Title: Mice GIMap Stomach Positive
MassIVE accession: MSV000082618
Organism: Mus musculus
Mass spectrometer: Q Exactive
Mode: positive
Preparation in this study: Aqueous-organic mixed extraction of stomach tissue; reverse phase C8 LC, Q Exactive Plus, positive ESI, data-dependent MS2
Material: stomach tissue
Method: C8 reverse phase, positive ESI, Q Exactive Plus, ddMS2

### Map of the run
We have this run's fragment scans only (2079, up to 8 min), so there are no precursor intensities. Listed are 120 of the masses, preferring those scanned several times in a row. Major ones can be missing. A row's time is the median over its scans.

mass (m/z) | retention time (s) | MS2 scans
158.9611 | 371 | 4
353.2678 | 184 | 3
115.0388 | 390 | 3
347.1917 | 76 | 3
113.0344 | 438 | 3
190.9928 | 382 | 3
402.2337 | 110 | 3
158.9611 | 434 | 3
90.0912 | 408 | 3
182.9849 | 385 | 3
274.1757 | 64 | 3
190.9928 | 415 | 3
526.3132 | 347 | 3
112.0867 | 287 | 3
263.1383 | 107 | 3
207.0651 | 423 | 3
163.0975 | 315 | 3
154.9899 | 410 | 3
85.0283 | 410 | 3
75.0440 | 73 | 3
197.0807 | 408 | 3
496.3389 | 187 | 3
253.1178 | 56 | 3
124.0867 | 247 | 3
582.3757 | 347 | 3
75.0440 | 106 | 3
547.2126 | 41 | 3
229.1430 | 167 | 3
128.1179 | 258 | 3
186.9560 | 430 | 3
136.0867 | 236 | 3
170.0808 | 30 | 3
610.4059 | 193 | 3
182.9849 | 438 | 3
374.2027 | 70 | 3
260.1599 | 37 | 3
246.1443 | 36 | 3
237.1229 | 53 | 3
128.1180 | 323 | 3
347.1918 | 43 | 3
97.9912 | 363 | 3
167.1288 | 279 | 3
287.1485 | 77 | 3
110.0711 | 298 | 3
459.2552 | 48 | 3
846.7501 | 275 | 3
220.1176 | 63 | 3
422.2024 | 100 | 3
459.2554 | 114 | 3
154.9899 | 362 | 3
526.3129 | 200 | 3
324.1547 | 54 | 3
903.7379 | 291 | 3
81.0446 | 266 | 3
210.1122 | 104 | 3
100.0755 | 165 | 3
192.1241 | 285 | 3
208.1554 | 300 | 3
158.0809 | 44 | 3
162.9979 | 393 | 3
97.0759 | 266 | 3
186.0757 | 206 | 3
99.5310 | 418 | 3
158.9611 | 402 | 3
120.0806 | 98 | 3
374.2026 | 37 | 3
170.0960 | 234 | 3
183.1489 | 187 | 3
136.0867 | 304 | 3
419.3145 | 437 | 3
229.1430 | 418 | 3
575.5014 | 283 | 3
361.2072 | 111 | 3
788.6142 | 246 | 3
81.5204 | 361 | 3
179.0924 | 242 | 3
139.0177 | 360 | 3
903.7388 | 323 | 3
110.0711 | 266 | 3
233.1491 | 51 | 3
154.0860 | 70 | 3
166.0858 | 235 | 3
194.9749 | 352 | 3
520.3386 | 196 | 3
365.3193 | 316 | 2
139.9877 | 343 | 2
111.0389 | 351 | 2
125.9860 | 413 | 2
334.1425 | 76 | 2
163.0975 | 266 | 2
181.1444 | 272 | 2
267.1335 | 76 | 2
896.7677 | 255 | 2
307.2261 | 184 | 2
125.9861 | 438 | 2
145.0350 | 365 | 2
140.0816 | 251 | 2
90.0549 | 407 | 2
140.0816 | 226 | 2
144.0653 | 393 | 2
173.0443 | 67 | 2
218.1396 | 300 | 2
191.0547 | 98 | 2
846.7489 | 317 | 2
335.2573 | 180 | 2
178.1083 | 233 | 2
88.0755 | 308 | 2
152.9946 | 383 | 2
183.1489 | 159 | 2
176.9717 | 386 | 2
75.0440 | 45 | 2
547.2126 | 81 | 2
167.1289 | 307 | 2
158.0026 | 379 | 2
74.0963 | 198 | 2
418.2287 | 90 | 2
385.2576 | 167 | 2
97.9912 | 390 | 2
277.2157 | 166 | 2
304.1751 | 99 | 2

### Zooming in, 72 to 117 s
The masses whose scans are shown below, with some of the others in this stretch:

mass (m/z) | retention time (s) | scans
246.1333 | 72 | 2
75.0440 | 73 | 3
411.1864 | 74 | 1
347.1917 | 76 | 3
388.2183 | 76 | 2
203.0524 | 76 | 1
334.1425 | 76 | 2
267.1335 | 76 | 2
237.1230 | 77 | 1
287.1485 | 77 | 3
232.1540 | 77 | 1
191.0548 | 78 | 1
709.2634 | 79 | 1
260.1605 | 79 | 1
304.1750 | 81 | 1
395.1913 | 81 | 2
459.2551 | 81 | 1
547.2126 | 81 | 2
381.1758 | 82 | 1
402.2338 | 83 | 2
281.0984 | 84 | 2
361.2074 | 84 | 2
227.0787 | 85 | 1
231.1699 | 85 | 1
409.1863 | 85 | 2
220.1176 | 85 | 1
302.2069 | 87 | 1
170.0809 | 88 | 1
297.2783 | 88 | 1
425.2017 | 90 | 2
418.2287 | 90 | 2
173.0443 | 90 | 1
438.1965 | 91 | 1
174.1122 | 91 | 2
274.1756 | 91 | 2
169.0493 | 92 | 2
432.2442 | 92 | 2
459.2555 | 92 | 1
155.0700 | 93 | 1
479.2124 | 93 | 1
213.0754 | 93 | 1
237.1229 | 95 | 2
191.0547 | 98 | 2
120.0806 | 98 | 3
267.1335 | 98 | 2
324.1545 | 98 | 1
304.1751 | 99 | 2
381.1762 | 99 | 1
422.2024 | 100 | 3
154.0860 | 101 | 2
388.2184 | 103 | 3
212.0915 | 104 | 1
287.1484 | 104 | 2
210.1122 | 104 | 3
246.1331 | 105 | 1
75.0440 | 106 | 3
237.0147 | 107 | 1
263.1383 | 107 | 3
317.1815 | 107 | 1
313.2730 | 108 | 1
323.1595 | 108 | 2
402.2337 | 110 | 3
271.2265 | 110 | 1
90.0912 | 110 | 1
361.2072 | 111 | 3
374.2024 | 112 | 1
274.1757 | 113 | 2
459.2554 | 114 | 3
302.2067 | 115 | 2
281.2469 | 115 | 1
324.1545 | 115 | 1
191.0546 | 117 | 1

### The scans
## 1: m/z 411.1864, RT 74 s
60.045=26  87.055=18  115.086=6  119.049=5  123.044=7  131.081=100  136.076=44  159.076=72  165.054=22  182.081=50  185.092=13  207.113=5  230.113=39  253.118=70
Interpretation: C18H27N4O7+; most likely C18H26N4O7 as [M+H]+. No structure assigned. (p = 0.99). Likely class: Polypeptides.
Ranked candidates for C18H26N4O7 [M+H]+:
  CC(NC(=O)C(N)CO)C(=O)NC(C)C(=O)NC(Cc1ccc(O)cc1)C(=O)O (in silico): 19%
  other: 81%
Peak formulas, by exact mass:
  60.045 C2H6NO+
  87.055 C3H7N2O+
  115.086 C5H11N2O+
  119.049 C8H7O+
  123.044 C7H7O2+
  131.081 C5H11N2O2+
  136.076 C8H10NO+
  159.076 C6H11N2O3+
  165.054 C9H9O3+
  182.081 C9H12NO3+
  185.092 C8H13N2O3+
  207.113 C11H15N2O2+
  230.113 C9H16N3O4+ (C9H11NO3 lost)
  253.118 C12H17N2O4+ (C6H10N2O3 lost)

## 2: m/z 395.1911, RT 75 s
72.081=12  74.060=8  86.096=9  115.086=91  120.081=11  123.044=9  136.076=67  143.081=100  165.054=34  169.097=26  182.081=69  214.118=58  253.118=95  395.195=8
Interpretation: [M+H]+ of C18H26N4O6; a weak lead is CC(N)C(=O)NC(C)C(=O)NC(C)C(=O)NC(Cc1ccc(O)cc1)C(=O)O or something close to it. (p = 0.68).
Peak formulas, by exact mass:
  72.081 C4H10N+
  74.060 C3H8NO+
  86.096 C5H12N+
  115.086 C5H11N2O+
  120.081 C8H10N+
  123.044 C7H7O2+
  136.076 C8H10NO+
  143.081 C6H11N2O2+
  165.054 C9H9O3+
  169.097 C8H13N2O2+
  182.081 C9H12NO3+
  214.118 C9H16N3O3+ (C9H11NO3 lost)
  253.118 C12H17N2O4+ (C6H10N2O2 lost)
  395.195 C18H27N4O6+ (precursor)

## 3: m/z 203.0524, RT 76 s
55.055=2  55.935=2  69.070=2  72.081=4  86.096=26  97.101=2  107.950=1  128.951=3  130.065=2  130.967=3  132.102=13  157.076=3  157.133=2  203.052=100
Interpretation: Small ions: 157.076 C10H9N2+, 130.065 C9H8N+.

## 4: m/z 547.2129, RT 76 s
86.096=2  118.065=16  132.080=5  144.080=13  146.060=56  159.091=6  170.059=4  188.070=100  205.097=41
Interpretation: Small ions: 159.091 C10H11N2+, 144.080 C10H10N+, 132.080 C9H10N+, 118.065 C8H8N+. Ranked ion formulas (unconfirmed): C23H35N2O13+ 0.40.

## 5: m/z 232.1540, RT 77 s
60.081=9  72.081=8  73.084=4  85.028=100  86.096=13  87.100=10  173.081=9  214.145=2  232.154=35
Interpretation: Lipid: CAR 4:0 (C11H21NO4, [M+H]+). The spectrum gives chain length, not branching or attachment site.
Peak formulas, by exact mass:
  60.081 C3H10N+ (C8H12O4 lost)
  72.081 C4H10N+ (C7H12O4 lost)
  85.028 C4H5O2+ (C7H17NO2 lost)
  86.096 C5H12N+ (C6H10O4 lost)
  173.081 C8H13O4+ (C3H9N lost)
  232.154 C11H22NO4+ (precursor)

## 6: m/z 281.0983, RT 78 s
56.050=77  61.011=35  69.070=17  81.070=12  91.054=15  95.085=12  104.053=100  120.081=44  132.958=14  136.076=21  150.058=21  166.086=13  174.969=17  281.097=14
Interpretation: [M+H]+ of C10H20N2O3S2; probably H-met-met-oh, CSCCC(N)C(=O)NC(CCSC)C(=O)O or a near isomer. (p = 0.76). Likely class: Carboxylic acids and derivatives.
Peak formulas, by exact mass:
  56.050 C3H6N+
  61.011 C2H5S+
  69.070 C5H9+
  81.070 C6H9+
  91.054 C7H7+
  95.085 C7H11+ (C3H10N2O3S2 lost)
  104.053 C4H10NS+ (C6H11NO3S lost)
  120.081 C8H10N+
  136.076 C8H10NO+
  150.058 C5H12NO2S+ (C5H9NOS lost)
  166.086 C9H12NO2+
  281.097 C10H21N2O3S2+ (precursor)

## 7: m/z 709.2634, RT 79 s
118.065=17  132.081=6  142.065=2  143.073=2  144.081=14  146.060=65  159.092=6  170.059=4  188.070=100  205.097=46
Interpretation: Small ions: 159.092 C10H11N2+, 144.081 C10H10N+, 132.081 C9H10N+, 118.065 C8H8N+. Ranked ion formulas (unconfirmed): C29H45N2O18+ 0.10.

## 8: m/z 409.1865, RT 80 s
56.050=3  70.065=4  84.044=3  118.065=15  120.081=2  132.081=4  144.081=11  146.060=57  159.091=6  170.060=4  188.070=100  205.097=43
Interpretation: Composition C22H25N4O4+; not identified further. (p = 1.00). Likely class: Indoles and derivatives.
Peak formulas, by exact mass:
  118.065 C8H8N+
  132.081 C9H10N+
  144.081 C10H10N+
  146.060 C9H8NO+
  159.091 C10H11N2+
  170.060 C11H8NO+
  188.070 C11H10NO2+
  205.097 C11H13N2O2+

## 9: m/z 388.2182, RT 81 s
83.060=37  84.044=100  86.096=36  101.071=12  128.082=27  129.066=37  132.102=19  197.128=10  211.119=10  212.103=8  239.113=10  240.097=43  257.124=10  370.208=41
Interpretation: C16H30N5O6+; most likely C16H29N5O6 as [M+H]+. No structure assigned. (p = 1.00).
Ranked candidates for C16H29N5O6 [M+H]+:
  Gln-Gln-Leu, CC(C)CC(NC(=O)C(CCC(N)=O)NC(=O)C(N)CCC(N)=O)C(=O)O: 28%
  Gln-Gln-Ile, CCC(C)C(NC(=O)C(CCC(N)=O)NC(=O)C(N)CCC(N)=O)C(=O)O: 15%
  other: 57%
Peak formulas, by exact mass:
  83.060 C4H7N2+
  84.044 C4H6NO+
  86.096 C5H12N+
  101.071 C4H9N2O+
  128.082 C5H10N3O+
  129.066 C5H9N2O2+
  132.102 C6H14NO2+
  197.128 C10H17N2O2+ (C6H13N3O4 lost)
  211.119 C9H15N4O2+ (C7H15NO4 lost)
  212.103 C9H14N3O3+ (C7H16N2O3 lost)
  239.113 C10H15N4O3+ (C6H15NO3 lost)
  240.097 C10H14N3O4+ (C6H16N2O2 lost)
  257.124 C10H17N4O4+ (C6H13NO2 lost)
  370.208 C16H28N5O5+ (H2O lost)

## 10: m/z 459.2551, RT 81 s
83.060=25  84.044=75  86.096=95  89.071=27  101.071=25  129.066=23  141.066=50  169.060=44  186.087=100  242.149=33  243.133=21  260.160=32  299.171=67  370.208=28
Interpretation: C19H35N6O7+; most likely C19H34N6O7 as [M+H]+. No structure assigned. (p = 0.92).
Peak formulas, by exact mass:
  83.060 C4H7N2+
  84.044 C4H6NO+
  86.096 C5H12N+
  89.071 C3H9N2O+
  101.071 C4H9N2O+
  129.066 C5H9N2O2+
  141.066 C6H9N2O2+
  169.060 C7H9N2O3+
  186.087 C7H12N3O3+
  242.149 C11H20N3O3+
  243.133 C11H19N2O4+
  260.160 C11H22N3O4+ (C8H13N3O3 lost)
  299.171 C13H23N4O4+ (C6H12N2O3 lost)
  370.208 C16H28N5O5+ (C3H7NO2 lost)

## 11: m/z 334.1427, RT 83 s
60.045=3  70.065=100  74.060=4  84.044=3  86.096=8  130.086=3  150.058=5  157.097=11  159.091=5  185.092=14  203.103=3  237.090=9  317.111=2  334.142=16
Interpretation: C13H24N3O5S+; most likely C13H23N3O5S as [M+H]+. No structure assigned. (p = 0.99).
Ranked candidates for C13H23N3O5S [M+H]+:
  Pro-Ser-Met, CSCCC(NC(=O)C(CO)NC(=O)C1CCCN1)C(=O)O: 43%
  other: 57%
Peak formulas, by exact mass:
  70.065 C4H8N+
  86.096 C5H12N+
  150.058 C5H12NO2S+ (C8H12N2O3 lost)
  157.097 C7H13N2O2+ (C6H11NO3S lost)
  159.091 C10H11N2+
  185.092 C8H13N2O3+ (C5H11NO2S lost)
  237.090 C8H17N2O4S+ (C5H7NO lost)
  334.142 C13H24N3O5S+ (precursor)

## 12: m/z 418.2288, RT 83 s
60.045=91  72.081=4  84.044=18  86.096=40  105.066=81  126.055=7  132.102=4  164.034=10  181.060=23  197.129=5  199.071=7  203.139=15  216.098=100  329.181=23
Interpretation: C17H32N5O7+; most likely C17H31N5O7 as [M+H]+. No structure assigned. (p = 0.98).
Ranked candidates for C17H31N5O7 [M+H]+:
  CC(C)CC(NC(=O)C(CCC(N)=O)NC(=O)C(N)CO)C(=O)NC(C)C(=O)O (in silico): 15%
  other: 85%
Peak formulas, by exact mass:
  60.045 C2H6NO+
  72.081 C4H10N+
  84.044 C4H6NO+
  86.096 C5H12N+
  105.066 C3H9N2O2+
  126.055 C6H8NO2+
  132.102 C6H14NO2+
  164.034 C8H6NO3+
  181.060 C8H9N2O3+
  197.129 C10H17N2O2+
  199.071 C8H11N2O4+
  203.139 C9H19N2O3+
  216.098 C8H14N3O4+
  329.181 C14H25N4O5+ (C3H7NO2 lost)

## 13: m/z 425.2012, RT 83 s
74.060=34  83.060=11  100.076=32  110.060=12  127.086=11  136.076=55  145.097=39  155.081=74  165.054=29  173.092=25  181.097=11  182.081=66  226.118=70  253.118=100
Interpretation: C19H29N4O7+; most likely C19H28N4O7 as [M+H]+. No structure assigned. (p = 1.00). Likely class: Polypeptides.
Ranked candidates for C19H28N4O7 [M+H]+:
  CC(N)C(=O)NC(C(=O)NC(C)C(=O)NC(Cc1ccc(O)cc1)C(=O)O)C(C)O (in silico): 18%
  CC(NC(=O)C(C)NC(=O)C(N)C(C)O)C(=O)NC(Cc1ccc(O)cc1)C(=O)O (in silico): 3%
  other: 79%
Peak formulas, by exact mass:
  74.060 C3H8NO+
  83.060 C4H7N2+
  100.076 C5H10NO+
  110.060 C6H8NO+
  127.086 C6H11N2O+
  136.076 C8H10NO+
  145.097 C6H13N2O2+
  155.081 C7H11N2O2+
  165.054 C9H9O3+
  173.092 C7H13N2O3+
  181.097 C9H13N2O2+
  182.081 C9H12NO3+
  226.118 C10H16N3O3+ (C9H13NO4 lost)
  253.118 C12H17N2O4+ (C7H12N2O3 lost)

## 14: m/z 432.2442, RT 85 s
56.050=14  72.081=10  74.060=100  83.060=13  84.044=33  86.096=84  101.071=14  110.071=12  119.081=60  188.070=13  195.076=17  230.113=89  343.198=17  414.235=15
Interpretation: C18H34N5O7+; most likely C18H33N5O7 as [M+H]+. No structure assigned. (p = 0.97).
Peak formulas, by exact mass:
  56.050 C3H6N+
  72.081 C4H10N+
  74.060 C3H8NO+
  83.060 C4H7N2+
  84.044 C4H6NO+
  86.096 C5H12N+
  101.071 C4H9N2O+
  110.071 C5H8N3+
  119.081 C4H11N2O2+
  188.070 C11H10NO2+
  195.076 C9H11N2O3+
  230.113 C9H16N3O4+
  343.198 C15H27N4O5+ (C3H7NO2 lost)
  414.235 C18H32N5O6+ (H2O lost)

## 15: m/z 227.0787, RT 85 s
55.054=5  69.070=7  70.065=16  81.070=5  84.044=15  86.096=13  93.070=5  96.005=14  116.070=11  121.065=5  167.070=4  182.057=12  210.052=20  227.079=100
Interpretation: C11H12N2NaO2+; most likely C11H12N2O2 as [M+Na]+. No structure assigned. (p = 0.93).
Ranked candidates for C11H12N2O2 [M+Na]+:
  Tryptophan, NC(Cc1c[nH]c2ccccc12)C(=O)O: 29%
  other: 71%
Peak formulas, by exact mass:
  55.054 C4H7+ (C7H5N2NaO2 lost)
  69.070 C5H9+ (C6H3N2NaO2 lost)
  70.065 C4H8N+ (C7H4NNaO2 lost)
  81.070 C6H9+ (C5H3N2NaO2 lost)
  84.044 C4H6NO+ (C7H6NNaO lost)
  93.070 C7H9+ (C4H3N2NaO2 lost)
  96.005 C2H3NNaO2+ (C9H9N lost)
  116.070 C5H10NO2+ (C6H2NNa lost)
  121.065 C8H9O+ (C3H3N2NaO lost)
  167.070 C10H10NNa+•
  182.057 C10H9NNaO+ (CH3NO lost)
  210.052 C11H9NNaO2+ (NH3 lost)
  227.079 C11H12N2NaO2+ (precursor)

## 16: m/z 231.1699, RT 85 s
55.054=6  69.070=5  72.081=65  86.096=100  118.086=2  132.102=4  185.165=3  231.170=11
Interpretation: [M+H]+ of C11H22N2O3; a weak lead is ValylIsoleucine, CCC(C)C(NC(=O)C(N)C(C)C)C(=O)O or something close to it. (p = 0.55). Likely class: Carboxylic acids and derivatives.
Peak formulas, by exact mass:
  55.054 C4H7+ (C7H16N2O3 lost)
  69.070 C5H9+ (C6H14N2O3 lost)
  72.081 C4H10N+ (C7H13NO3 lost)
  86.096 C5H12N+ (C6H11NO3 lost)
  231.170 C11H23N2O3+ (precursor)

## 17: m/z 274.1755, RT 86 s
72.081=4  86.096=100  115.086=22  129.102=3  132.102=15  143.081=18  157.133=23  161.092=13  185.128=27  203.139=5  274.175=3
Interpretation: C12H24N3O4+; most likely C12H23N3O4 as [M+H]+. No structure assigned. (p = 0.96). Likely class: Polypeptides.
Ranked candidates for C12H23N3O4 [M+H]+:
  Ile-Ala-Ala, CCC(C)C(N)C(=O)NC(C)C(=O)NC(C)C(=O)O: 13%
  Leu-Ala-Ala, CC(C)CC(N)C(=O)NC(C)C(=O)NC(C)C(=O)O: 7%
  Ala-Ile-Ala, CCC(C)C(NC(=O)C(C)N)C(=O)NC(C)C(=O)O: 5%
  Ala-Leu-Ala, CC(C)CC(NC(=O)C(C)N)C(=O)NC(C)C(=O)O: 3%
  other: 72%
Peak formulas, by exact mass:
  86.096 C5H12N+ (C7H12N2O4 lost)
  115.086 C5H11N2O+ (C7H13NO3 lost)
  132.102 C6H14NO2+ (C6H10N2O2 lost)
  143.081 C6H11N2O2+ (C6H13NO2 lost)
  157.133 C8H17N2O+ (C4H7NO3 lost)
  161.092 C6H13N2O3+ (C6H11NO lost)
  185.128 C9H17N2O2+ (C3H7NO2 lost)
  203.139 C9H19N2O3+ (C3H5NO lost)
  274.175 C12H24N3O4+ (precursor)

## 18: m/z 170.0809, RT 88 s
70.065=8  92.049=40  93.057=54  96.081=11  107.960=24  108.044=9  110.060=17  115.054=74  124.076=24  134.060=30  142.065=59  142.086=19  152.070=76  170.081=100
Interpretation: Composition C8H12NO3+; not identified further. (p = 0.97).
Peak formulas, by exact mass:
  70.065 C4H8N+ (C4H4O3 lost)
  92.049 C6H6N+ (C2H6O3 lost)
  93.057 C6H7N+•
  96.081 C6H10N+ (C2H2O3 lost)
  108.044 C6H6NO+ (C2H6O2 lost)
  110.060 C6H8NO+ (C2H4O2 lost)
  124.076 C7H10NO+ (CH2O2 lost)
  134.060 C8H8NO+ (2 H2O lost)
  142.086 C7H12NO2+ (CO lost)
  152.070 C8H10NO2+ (H2O lost)
  170.081 C8H12NO3+ (precursor)

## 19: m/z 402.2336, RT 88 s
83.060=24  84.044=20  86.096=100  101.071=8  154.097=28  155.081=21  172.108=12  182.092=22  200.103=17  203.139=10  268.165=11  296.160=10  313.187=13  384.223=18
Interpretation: C17H32N5O6+; most likely C17H31N5O6 as [M+H]+. No structure assigned. (p = 1.00).
Ranked candidates for C17H31N5O6 [M+H]+:
  CCC(C)C(NC(=O)C(C)NC(=O)C(N)CCC(N)=O)C(=O)NC(C)C(=O)O (in silico): 19%
  other: 81%
Peak formulas, by exact mass:
  83.060 C4H7N2+
  84.044 C4H6NO+
  86.096 C5H12N+
  101.071 C4H9N2O+
  154.097 C7H12N3O+
  155.081 C7H11N2O2+
  172.108 C7H14N3O2+
  182.092 C8H12N3O2+
  200.103 C8H14N3O3+
  203.139 C9H19N2O3+ (C8H13N3O3 lost)
  268.165 C13H22N3O3+ (C4H10N2O3 lost)
  296.160 C14H22N3O4+ (C3H10N2O2 lost)
  313.187 C14H25N4O4+ (C3H7NO2 lost)
  384.223 C17H30N5O5+ (H2O lost)

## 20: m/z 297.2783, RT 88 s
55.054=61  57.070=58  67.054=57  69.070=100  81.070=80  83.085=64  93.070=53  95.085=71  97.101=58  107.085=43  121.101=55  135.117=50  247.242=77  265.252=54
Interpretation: Formula only (level 4): C19H36O2, [M+H]+.
Peak formulas, by exact mass:
  55.054 C4H7+
  57.070 C4H9+
  67.054 C5H7+
  69.070 C5H9+
  81.070 C6H9+
  83.085 C6H11+
  93.070 C7H9+
  95.085 C7H11+
  97.101 C7H13+
  107.085 C8H11+
  121.101 C9H13+
  135.117 C10H15+
  247.242 C18H31+
  265.252 C18H33O+ (CH4O lost)

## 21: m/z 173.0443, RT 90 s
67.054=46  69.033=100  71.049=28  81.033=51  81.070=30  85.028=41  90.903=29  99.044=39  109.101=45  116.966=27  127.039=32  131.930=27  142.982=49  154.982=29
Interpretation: Composition C7H9O5+; not identified further. (p = 0.91).
Peak formulas, by exact mass:
  67.054 C5H7+ (C2H2O5 lost)
  69.033 C4H5O+ (C3H4O4 lost)
  71.049 C4H7O+ (C3H2O4 lost)
  81.033 C5H5O+ (C2H4O4 lost)
  85.028 C4H5O2+ (C3H4O3 lost)
  99.044 C5H7O2+ (C2H2O3 lost)
  127.039 C6H7O3+ (CH2O2 lost)

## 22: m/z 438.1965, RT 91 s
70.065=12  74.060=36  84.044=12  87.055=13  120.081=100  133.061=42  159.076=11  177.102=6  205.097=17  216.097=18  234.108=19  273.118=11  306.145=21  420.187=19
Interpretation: Mass differences fit H2O to 420.187. Small ions: 159.076 C6H11N2O3+, 120.081 C8H10N+, 87.055 C3H7N2O+, 84.044 C4H6NO+, 74.060 C3H8NO+, 70.065 C4H8N+. Commonly read as 120.081 (phenylalanine immonium), though other structures fit. Ranked ion formulas (unconfirmed): C19H28N5O7+ 0.12.

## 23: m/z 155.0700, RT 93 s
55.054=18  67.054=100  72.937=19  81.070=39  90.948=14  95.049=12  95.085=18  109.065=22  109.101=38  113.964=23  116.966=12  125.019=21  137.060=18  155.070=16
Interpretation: Mass differences fit H2O to 137.060, CH2O2 to 109.065, C2H4O2 to 95.049, C2H2O3 to 81.070. Small ions: 137.060 C8H9O2+, 109.065 C7H9O+, 95.085 C7H11+, 95.049 C6H7O+, 81.070 C6H9+, 67.054 C5H7+, 55.054 C4H7+.

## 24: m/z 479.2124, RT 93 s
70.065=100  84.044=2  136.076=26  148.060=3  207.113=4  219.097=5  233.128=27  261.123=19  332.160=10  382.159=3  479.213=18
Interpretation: C22H31N4O8+; most likely C22H30N4O8 as [M+H]+. No structure assigned. (p = 1.00).
Ranked candidates for C22H30N4O8 [M+H]+:
  CC(NC(=O)C(Cc1ccc(O)cc1)NC(=O)C1CCCN1)C(=O)NC(CCC(=O)O)C(=O)O (in silico): 21%
  other: 79%
Peak formulas, by exact mass:
  70.065 C4H8N+
  136.076 C8H10NO+
  219.097 C8H15N2O5+
  233.128 C13H17N2O2+
  261.123 C14H17N2O3+
  332.160 C17H22N3O4+ (C5H9NO4 lost)
  479.213 C22H31N4O8+ (precursor)

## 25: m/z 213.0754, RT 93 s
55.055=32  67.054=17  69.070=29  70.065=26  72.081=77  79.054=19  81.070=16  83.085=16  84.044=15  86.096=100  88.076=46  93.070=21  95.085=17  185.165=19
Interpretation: Small ions: 95.085 C7H11+, 93.070 C7H9+, 84.044 C4H6NO+, 83.085 C6H11+, 81.070 C6H9+, 79.054 C6H7+, 70.065 C4H8N+, 69.070 C5H9+, 67.054 C5H7+, 55.055 C4H7+. Commonly read as 84.044 (glutamate or glutamine fragment), 70.065 (proline immonium), though other structures fit.

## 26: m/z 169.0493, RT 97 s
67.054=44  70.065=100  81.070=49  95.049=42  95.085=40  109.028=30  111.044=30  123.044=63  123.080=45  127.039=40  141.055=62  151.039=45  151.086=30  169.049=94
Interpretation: Mass differences fit H2O to 151.039, CO to 141.055, CH2O2 to 123.044, C2H2O3 to 95.049. Small ions: 141.055 C7H9O3+, 127.039 C6H7O3+, 123.044 C7H7O2+, 111.044 C6H7O2+, 109.028 C6H5O2+, 95.049 C6H7O+, 81.070 C6H9+, 67.054 C5H7+.

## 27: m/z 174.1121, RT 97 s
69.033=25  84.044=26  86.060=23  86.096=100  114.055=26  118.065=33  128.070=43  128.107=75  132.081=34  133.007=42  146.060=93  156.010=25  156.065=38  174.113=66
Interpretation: C8H16NO3+; most likely C8H15NO3 as [M+H]+. No structure assigned. (p = 0.93). Likely class: Carboxylic acids and derivatives.
Ranked candidates for C8H15NO3 [M+H]+:
  N-acetyl-l-leucine, CC(=O)NC(CC(C)C)C(=O)O: 21%
  N-Acetyl-allo-isoleucine, CCC(C)C(NC(C)=O)C(=O)O: 16%
  N-acetyl-d-norleucine, CCCCC(NC(C)=O)C(=O)O: 5%
  other: 58%
Peak formulas, by exact mass:
  69.033 C4H5O+ (C4H11NO2 lost)
  84.044 C4H6NO+ (C4H10O2 lost)
  86.060 C4H8NO+ (C4H8O2 lost)
  86.096 C5H12N+ (C3H4O3 lost)
  114.055 C5H8NO2+ (C3H8O lost)
  128.070 C6H10NO2+ (C2H6O lost)
  128.107 C7H14NO+ (CH2O2 lost)
  174.113 C8H16NO3+ (precursor)

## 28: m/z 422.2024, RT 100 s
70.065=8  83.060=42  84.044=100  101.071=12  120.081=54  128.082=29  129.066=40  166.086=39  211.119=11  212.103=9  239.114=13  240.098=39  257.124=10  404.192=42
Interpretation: [M+H]+ of C19H27N5O6; probably Gln-Gln-Phe, NC(=O)CCC(N)C(=O)NC(CCC(N)=O)C(=O)NC(Cc1ccccc1)C(=O)O or a near isomer. (p = 0.72).
Peak formulas, by exact mass:
  70.065 C4H8N+
  83.060 C4H7N2+
  84.044 C4H6NO+
  101.071 C4H9N2O+
  120.081 C8H10N+
  128.082 C5H10N3O+
  129.066 C5H9N2O2+
  166.086 C9H12NO2+
  211.119 C9H15N4O2+
  212.103 C9H14N3O3+
  239.114 C10H15N4O3+ (C9H13NO3 lost)
  240.098 C10H14N3O4+ (C9H14N2O2 lost)
  257.124 C10H17N4O4+ (C9H11NO2 lost)
  404.192 C19H26N5O5+ (H2O lost)

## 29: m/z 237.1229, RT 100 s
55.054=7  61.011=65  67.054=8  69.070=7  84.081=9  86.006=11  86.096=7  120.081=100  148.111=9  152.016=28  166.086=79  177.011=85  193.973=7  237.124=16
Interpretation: C12H17N2O3+; most likely C12H16N2O3 as [M+H]+. No structure assigned.

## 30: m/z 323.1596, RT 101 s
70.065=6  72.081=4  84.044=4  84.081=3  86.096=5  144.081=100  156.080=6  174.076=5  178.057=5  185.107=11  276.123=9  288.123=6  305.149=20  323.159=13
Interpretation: C16H23N2O5+; most likely C16H22N2O5 as [M+H]+. No structure assigned. (p = 0.95).
Ranked candidates for C16H22N2O5 [M+H]+:
  OCC1OC(O)C(NCCc2c[nH]c3ccccc23)C(O)C1O (in silico): 7%
  NCCc1cn(C2OC(CO)C(O)C(O)C2O)c2ccccc12: 6%
  OCC1OC(NCCc2c[nH]c3ccccc23)C(O)C(O)C1O (in silico): 3%
  other: 84%
Peak formulas, by exact mass:
  70.065 C4H8N+
  84.044 C4H6NO+
  86.096 C5H12N+
  144.081 C10H10N+ (C6H13NO5 lost)
  156.080 C11H10N+ (C5H13NO5 lost)
  174.076 C7H12NO4+ (C9H11NO lost)
  185.107 C12H13N2+ (C4H10O5 lost)
  276.123 C15H18NO4+ (CH5NO lost)
  288.123 C16H18NO4+ (H2O + NH3 lost)
  305.149 C16H21N2O4+ (H2O lost)
  323.159 C16H23N2O5+ (precursor)

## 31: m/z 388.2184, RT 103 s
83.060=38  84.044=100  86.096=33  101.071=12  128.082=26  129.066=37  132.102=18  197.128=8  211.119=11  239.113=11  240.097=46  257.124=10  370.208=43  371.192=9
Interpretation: C16H30N5O6+; most likely C16H29N5O6 as [M+H]+. No structure assigned. (p = 1.00).
Ranked candidates for C16H29N5O6 [M+H]+:
  Gln-Gln-Leu, CC(C)CC(NC(=O)C(CCC(N)=O)NC(=O)C(N)CCC(N)=O)C(=O)O: 28%
  Gln-Gln-Ile, CCC(C)C(NC(=O)C(CCC(N)=O)NC(=O)C(N)CCC(N)=O)C(=O)O: 15%
  other: 57%
Peak formulas, by exact mass:
  83.060 C4H7N2+
  84.044 C4H6NO+
  86.096 C5H12N+
  101.071 C4H9N2O+
  128.082 C5H10N3O+
  129.066 C5H9N2O2+
  132.102 C6H14NO2+
  197.128 C10H17N2O2+ (C6H13N3O4 lost)
  211.119 C9H15N4O2+ (C7H15NO4 lost)
  239.113 C10H15N4O3+ (C6H15NO3 lost)
  240.097 C10H14N3O4+ (C6H16N2O2 lost)
  257.124 C10H17N4O4+ (C6H13NO2 lost)
  370.208 C16H28N5O5+ (H2O lost)
  371.192 C16H27N4O6+ (NH3 lost)

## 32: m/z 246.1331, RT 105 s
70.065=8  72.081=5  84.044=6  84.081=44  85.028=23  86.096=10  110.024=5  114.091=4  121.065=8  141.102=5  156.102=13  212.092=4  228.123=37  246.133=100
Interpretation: Best ion formula, uncertain: C11H20NO5+. (p = 0.89).
Peak formulas, by exact mass:
  70.065 C4H8N+ (C7H12O5 lost)
  72.081 C4H10N+ (C7H10O5 lost)
  84.044 C4H6NO+ (C7H14O4 lost)
  84.081 C5H10N+ (C6H10O5 lost)
  85.028 C4H5O2+ (C7H15NO3 lost)
  86.096 C5H12N+ (C6H8O5 lost)
  110.024 C5H4NO2+
  114.091 C6H12NO+ (C5H8O4 lost)
  121.065 C8H9O+
  156.102 C8H14NO2+ (C3H6O3 lost)
  212.092 C10H14NO4+
  228.123 C11H18NO4+ (H2O lost)
  246.133 C11H20NO5+ (precursor)

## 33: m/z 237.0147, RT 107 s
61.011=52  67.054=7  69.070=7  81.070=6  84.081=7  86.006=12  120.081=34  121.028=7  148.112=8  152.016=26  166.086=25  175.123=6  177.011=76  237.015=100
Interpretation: C10H9N2OS2+; most likely C10H8N2OS2 as [M+H]+. No structure assigned. (p = 0.93). Likely class: Benzothiazoles.
Ranked candidates for C10H8N2OS2 [M+H]+:
  2-(4,5-dihydro-1,3-thiazol-2-yl)-1,3-benzothiazol-6-ol, Oc1ccc2nc(C3=NCCS3)sc2c1: 52%
  2-(4,5-dihydro-1,3-thiazol-2-yl)-1,2-benzothiazol-3-one, O=c1c2ccccc2sn1C1=NCCS1: 4%
  2-(4,5-dihydro-1,3-thiazol-2-yl)-1,3-benzothiazol-4-ol, Oc1cccc2sc(C3=NCCS3)nc12: 4%
  other: 40%
Peak formulas, by exact mass:
  61.011 C2H5S+ (C8H4N2OS lost)
  86.006 C3H4NS+ (C7H5NOS lost)
  152.016 C7H6NOS+ (C3H3NS lost)
  177.011 C8H5N2OS+ (C2H4S lost)
  237.015 C10H9N2OS2+ (precursor)

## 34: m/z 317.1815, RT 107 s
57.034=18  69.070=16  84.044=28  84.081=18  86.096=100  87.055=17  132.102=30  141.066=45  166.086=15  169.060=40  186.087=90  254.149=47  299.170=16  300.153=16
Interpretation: C13H25N4O5+; most likely C13H24N4O5 as [M+H]+. No structure assigned. (p = 0.94). Likely class: Polypeptides.
Ranked candidates for C13H24N4O5 [M+H]+:
  Ala-Asn-Leu, CC(C)CC(NC(=O)C(CC(N)=O)NC(=O)C(C)N)C(=O)O: 14%
  Ala-Asn-Ile, CCC(C)C(NC(=O)C(CC(N)=O)NC(=O)C(C)N)C(=O)O: 7%
  other: 79%
Peak formulas, by exact mass:
  57.034 C3H5O+
  69.070 C5H9+
  84.044 C4H6NO+
  84.081 C5H10N+
  86.096 C5H12N+
  87.055 C3H7N2O+
  132.102 C6H14NO2+ (C7H11N3O3 lost)
  141.066 C6H9N2O2+ (C7H16N2O3 lost)
  166.086 C9H12NO2+ (C4H13N3O3 lost)
  169.060 C7H9N2O3+ (C6H16N2O2 lost)
  186.087 C7H12N3O3+ (C6H13NO2 lost)
  254.149 C12H20N3O3+ (CH5NO2 lost)
  299.170 C13H23N4O4+ (H2O lost)

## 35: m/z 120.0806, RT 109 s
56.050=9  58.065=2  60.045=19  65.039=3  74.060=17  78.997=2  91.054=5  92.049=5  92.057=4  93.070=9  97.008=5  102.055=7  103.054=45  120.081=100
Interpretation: Composition C8H10N+; not identified further. (p = 1.00).
Peak formulas, by exact mass:
  56.050 C3H6N+ (C5H4 lost)
  65.039 C5H5+ (C3H5N lost)
  91.054 C7H7+ (CH3N lost)
  92.049 C6H6N+ (C2H4 lost)
  93.070 C7H9+ (HCN lost)
  103.054 C8H7+ (NH3 lost)
  120.081 C8H10N+ (precursor)

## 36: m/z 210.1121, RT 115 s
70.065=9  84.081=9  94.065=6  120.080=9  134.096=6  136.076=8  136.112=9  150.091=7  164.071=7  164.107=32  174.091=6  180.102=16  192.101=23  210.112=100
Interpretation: Composition C11H16NO3+; not identified further. (p = 0.97).
Peak formulas, by exact mass:
  70.065 C4H8N+ (C7H8O3 lost)
  84.081 C5H10N+ (C6H6O3 lost)
  94.065 C6H8N+ (C5H8O3 lost)
  120.080 C8H10N+ (C3H6O3 lost)
  134.096 C9H12N+ (C2H4O3 lost)
  136.076 C8H10NO+ (C3H6O2 lost)
  136.112 C9H14N+ (C2H2O3 lost)
  150.091 C9H12NO+ (C2H4O2 lost)
  164.071 C9H10NO2+ (C2H6O lost)
  164.107 C10H14NO+ (CH2O2 lost)
  174.091 C11H12NO+ (2 H2O lost)
  180.102 C10H14NO2+ (CH2O lost)
  192.101 C11H14NO2+ (H2O lost)
  210.112 C11H16NO3+ (precursor)

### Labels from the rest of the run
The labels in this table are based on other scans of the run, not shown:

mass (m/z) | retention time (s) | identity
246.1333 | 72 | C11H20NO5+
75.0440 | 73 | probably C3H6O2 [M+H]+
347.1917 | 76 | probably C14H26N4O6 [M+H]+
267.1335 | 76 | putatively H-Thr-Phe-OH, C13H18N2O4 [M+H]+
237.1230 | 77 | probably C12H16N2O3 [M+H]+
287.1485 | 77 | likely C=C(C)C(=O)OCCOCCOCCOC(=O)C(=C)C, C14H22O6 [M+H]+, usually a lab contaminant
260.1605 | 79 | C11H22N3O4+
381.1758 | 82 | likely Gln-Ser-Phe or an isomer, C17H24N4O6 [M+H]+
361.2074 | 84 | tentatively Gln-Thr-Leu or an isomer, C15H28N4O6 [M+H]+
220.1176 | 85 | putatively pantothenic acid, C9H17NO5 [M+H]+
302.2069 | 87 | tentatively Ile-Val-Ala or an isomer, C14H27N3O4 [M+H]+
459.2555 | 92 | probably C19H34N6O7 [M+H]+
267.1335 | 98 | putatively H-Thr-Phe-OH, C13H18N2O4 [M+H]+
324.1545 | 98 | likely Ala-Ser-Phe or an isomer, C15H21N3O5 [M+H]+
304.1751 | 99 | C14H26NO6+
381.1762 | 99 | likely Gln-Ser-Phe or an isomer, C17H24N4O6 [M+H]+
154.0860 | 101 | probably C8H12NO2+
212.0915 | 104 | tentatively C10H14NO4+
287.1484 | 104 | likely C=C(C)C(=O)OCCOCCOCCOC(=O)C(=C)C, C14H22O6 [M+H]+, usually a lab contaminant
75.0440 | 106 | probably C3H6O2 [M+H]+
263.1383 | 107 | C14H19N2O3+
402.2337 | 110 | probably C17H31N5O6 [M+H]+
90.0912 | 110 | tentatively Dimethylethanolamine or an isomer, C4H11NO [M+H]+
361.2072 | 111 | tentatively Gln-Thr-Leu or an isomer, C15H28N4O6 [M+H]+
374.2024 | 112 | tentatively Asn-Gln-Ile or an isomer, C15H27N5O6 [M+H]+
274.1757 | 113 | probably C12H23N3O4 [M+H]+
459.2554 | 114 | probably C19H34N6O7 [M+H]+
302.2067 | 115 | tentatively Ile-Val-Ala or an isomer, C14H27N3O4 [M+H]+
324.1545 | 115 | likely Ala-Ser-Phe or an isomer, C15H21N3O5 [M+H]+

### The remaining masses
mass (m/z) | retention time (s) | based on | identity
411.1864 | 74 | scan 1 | probably C18H26N4O7 [M+H]+
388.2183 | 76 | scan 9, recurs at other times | probably C16H29N5O6 [M+H]+ (perhaps background, or a peak's tail)
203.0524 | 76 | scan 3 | unassigned
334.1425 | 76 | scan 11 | probably C13H23N3O5S [M+H]+
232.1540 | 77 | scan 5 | CAR 4:0, C11H21NO4 [M+H]+
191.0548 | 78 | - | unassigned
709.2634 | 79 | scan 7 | unassigned
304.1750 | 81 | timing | probably [M+NH4]+ of the molecule that gives 287.1485 (likely C=C(C)C(=O)OCCOCCOCCOC(=O)C(=C)C), usually a lab contaminant
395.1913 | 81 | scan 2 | tentatively CC(N)C(=O)NC(C)C(=O)NC(C)C(=O)NC(Cc1ccc(O)cc1)C(=O)O or an isomer, C18H26N4O6 [M+H]+
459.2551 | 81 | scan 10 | probably C19H34N6O7 [M+H]+
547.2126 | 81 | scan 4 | unassigned
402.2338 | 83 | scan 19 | probably C17H31N5O6 [M+H]+
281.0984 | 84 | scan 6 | likely H-met-met-oh or an isomer, C10H20N2O3S2 [M+H]+
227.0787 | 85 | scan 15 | probably C11H12N2O2 [M+Na]+
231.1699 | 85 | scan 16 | tentatively ValylIsoleucine or an isomer, C11H22N2O3 [M+H]+
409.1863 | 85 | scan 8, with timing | probably [2M+H]+ of the molecule that gives 227.0787 (C11H12N2O2)
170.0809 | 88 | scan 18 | C8H12NO3+
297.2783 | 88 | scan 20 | probably C19H36O2 [M+H]+
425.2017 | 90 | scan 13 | probably C19H28N4O7 [M+H]+
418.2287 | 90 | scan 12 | probably C17H31N5O7 [M+H]+
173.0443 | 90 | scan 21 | C7H9O5+
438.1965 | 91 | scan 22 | unassigned
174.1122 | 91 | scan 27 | probably C8H15NO3 [M+H]+
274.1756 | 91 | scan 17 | probably C12H23N3O4 [M+H]+
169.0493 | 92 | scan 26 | unassigned
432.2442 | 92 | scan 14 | probably C18H33N5O7 [M+H]+
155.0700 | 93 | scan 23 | unassigned
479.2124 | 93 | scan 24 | probably C22H30N4O8 [M+H]+
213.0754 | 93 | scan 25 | unassigned
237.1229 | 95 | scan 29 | probably C12H16N2O3 [M+H]+
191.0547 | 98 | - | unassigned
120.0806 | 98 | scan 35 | C8H10N+
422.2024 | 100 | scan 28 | likely Gln-Gln-Phe or an isomer, C19H27N5O6 [M+H]+
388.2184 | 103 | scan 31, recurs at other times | probably C16H29N5O6 [M+H]+ (perhaps background, or a peak's tail)
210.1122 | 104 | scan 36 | C11H16NO3+
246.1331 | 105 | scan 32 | tentatively C11H20NO5+
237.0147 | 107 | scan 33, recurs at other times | probably C10H8N2OS2 [M+H]+ (perhaps background, or a peak's tail)
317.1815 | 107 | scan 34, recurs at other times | probably C13H24N4O5 [M+H]+ (perhaps background, or a peak's tail)
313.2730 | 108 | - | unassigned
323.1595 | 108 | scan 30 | probably C16H22N2O5 [M+H]+
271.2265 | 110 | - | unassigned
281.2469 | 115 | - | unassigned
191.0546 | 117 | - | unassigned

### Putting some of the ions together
- At 77 s, 2 masses probably come from one molecule, likely C=C(C)C(=O)OCCOCCOCCOC(=O)C(=C)C (C14H22O6), usually a lab contaminant: 287.1485 [M+H]+ and 304.1750 [M+NH4]+.
- At 85 s, 2 masses probably come from one molecule, C11H12N2O2: 227.0787 [M+Na]+ and 409.1863 [2M+H]+.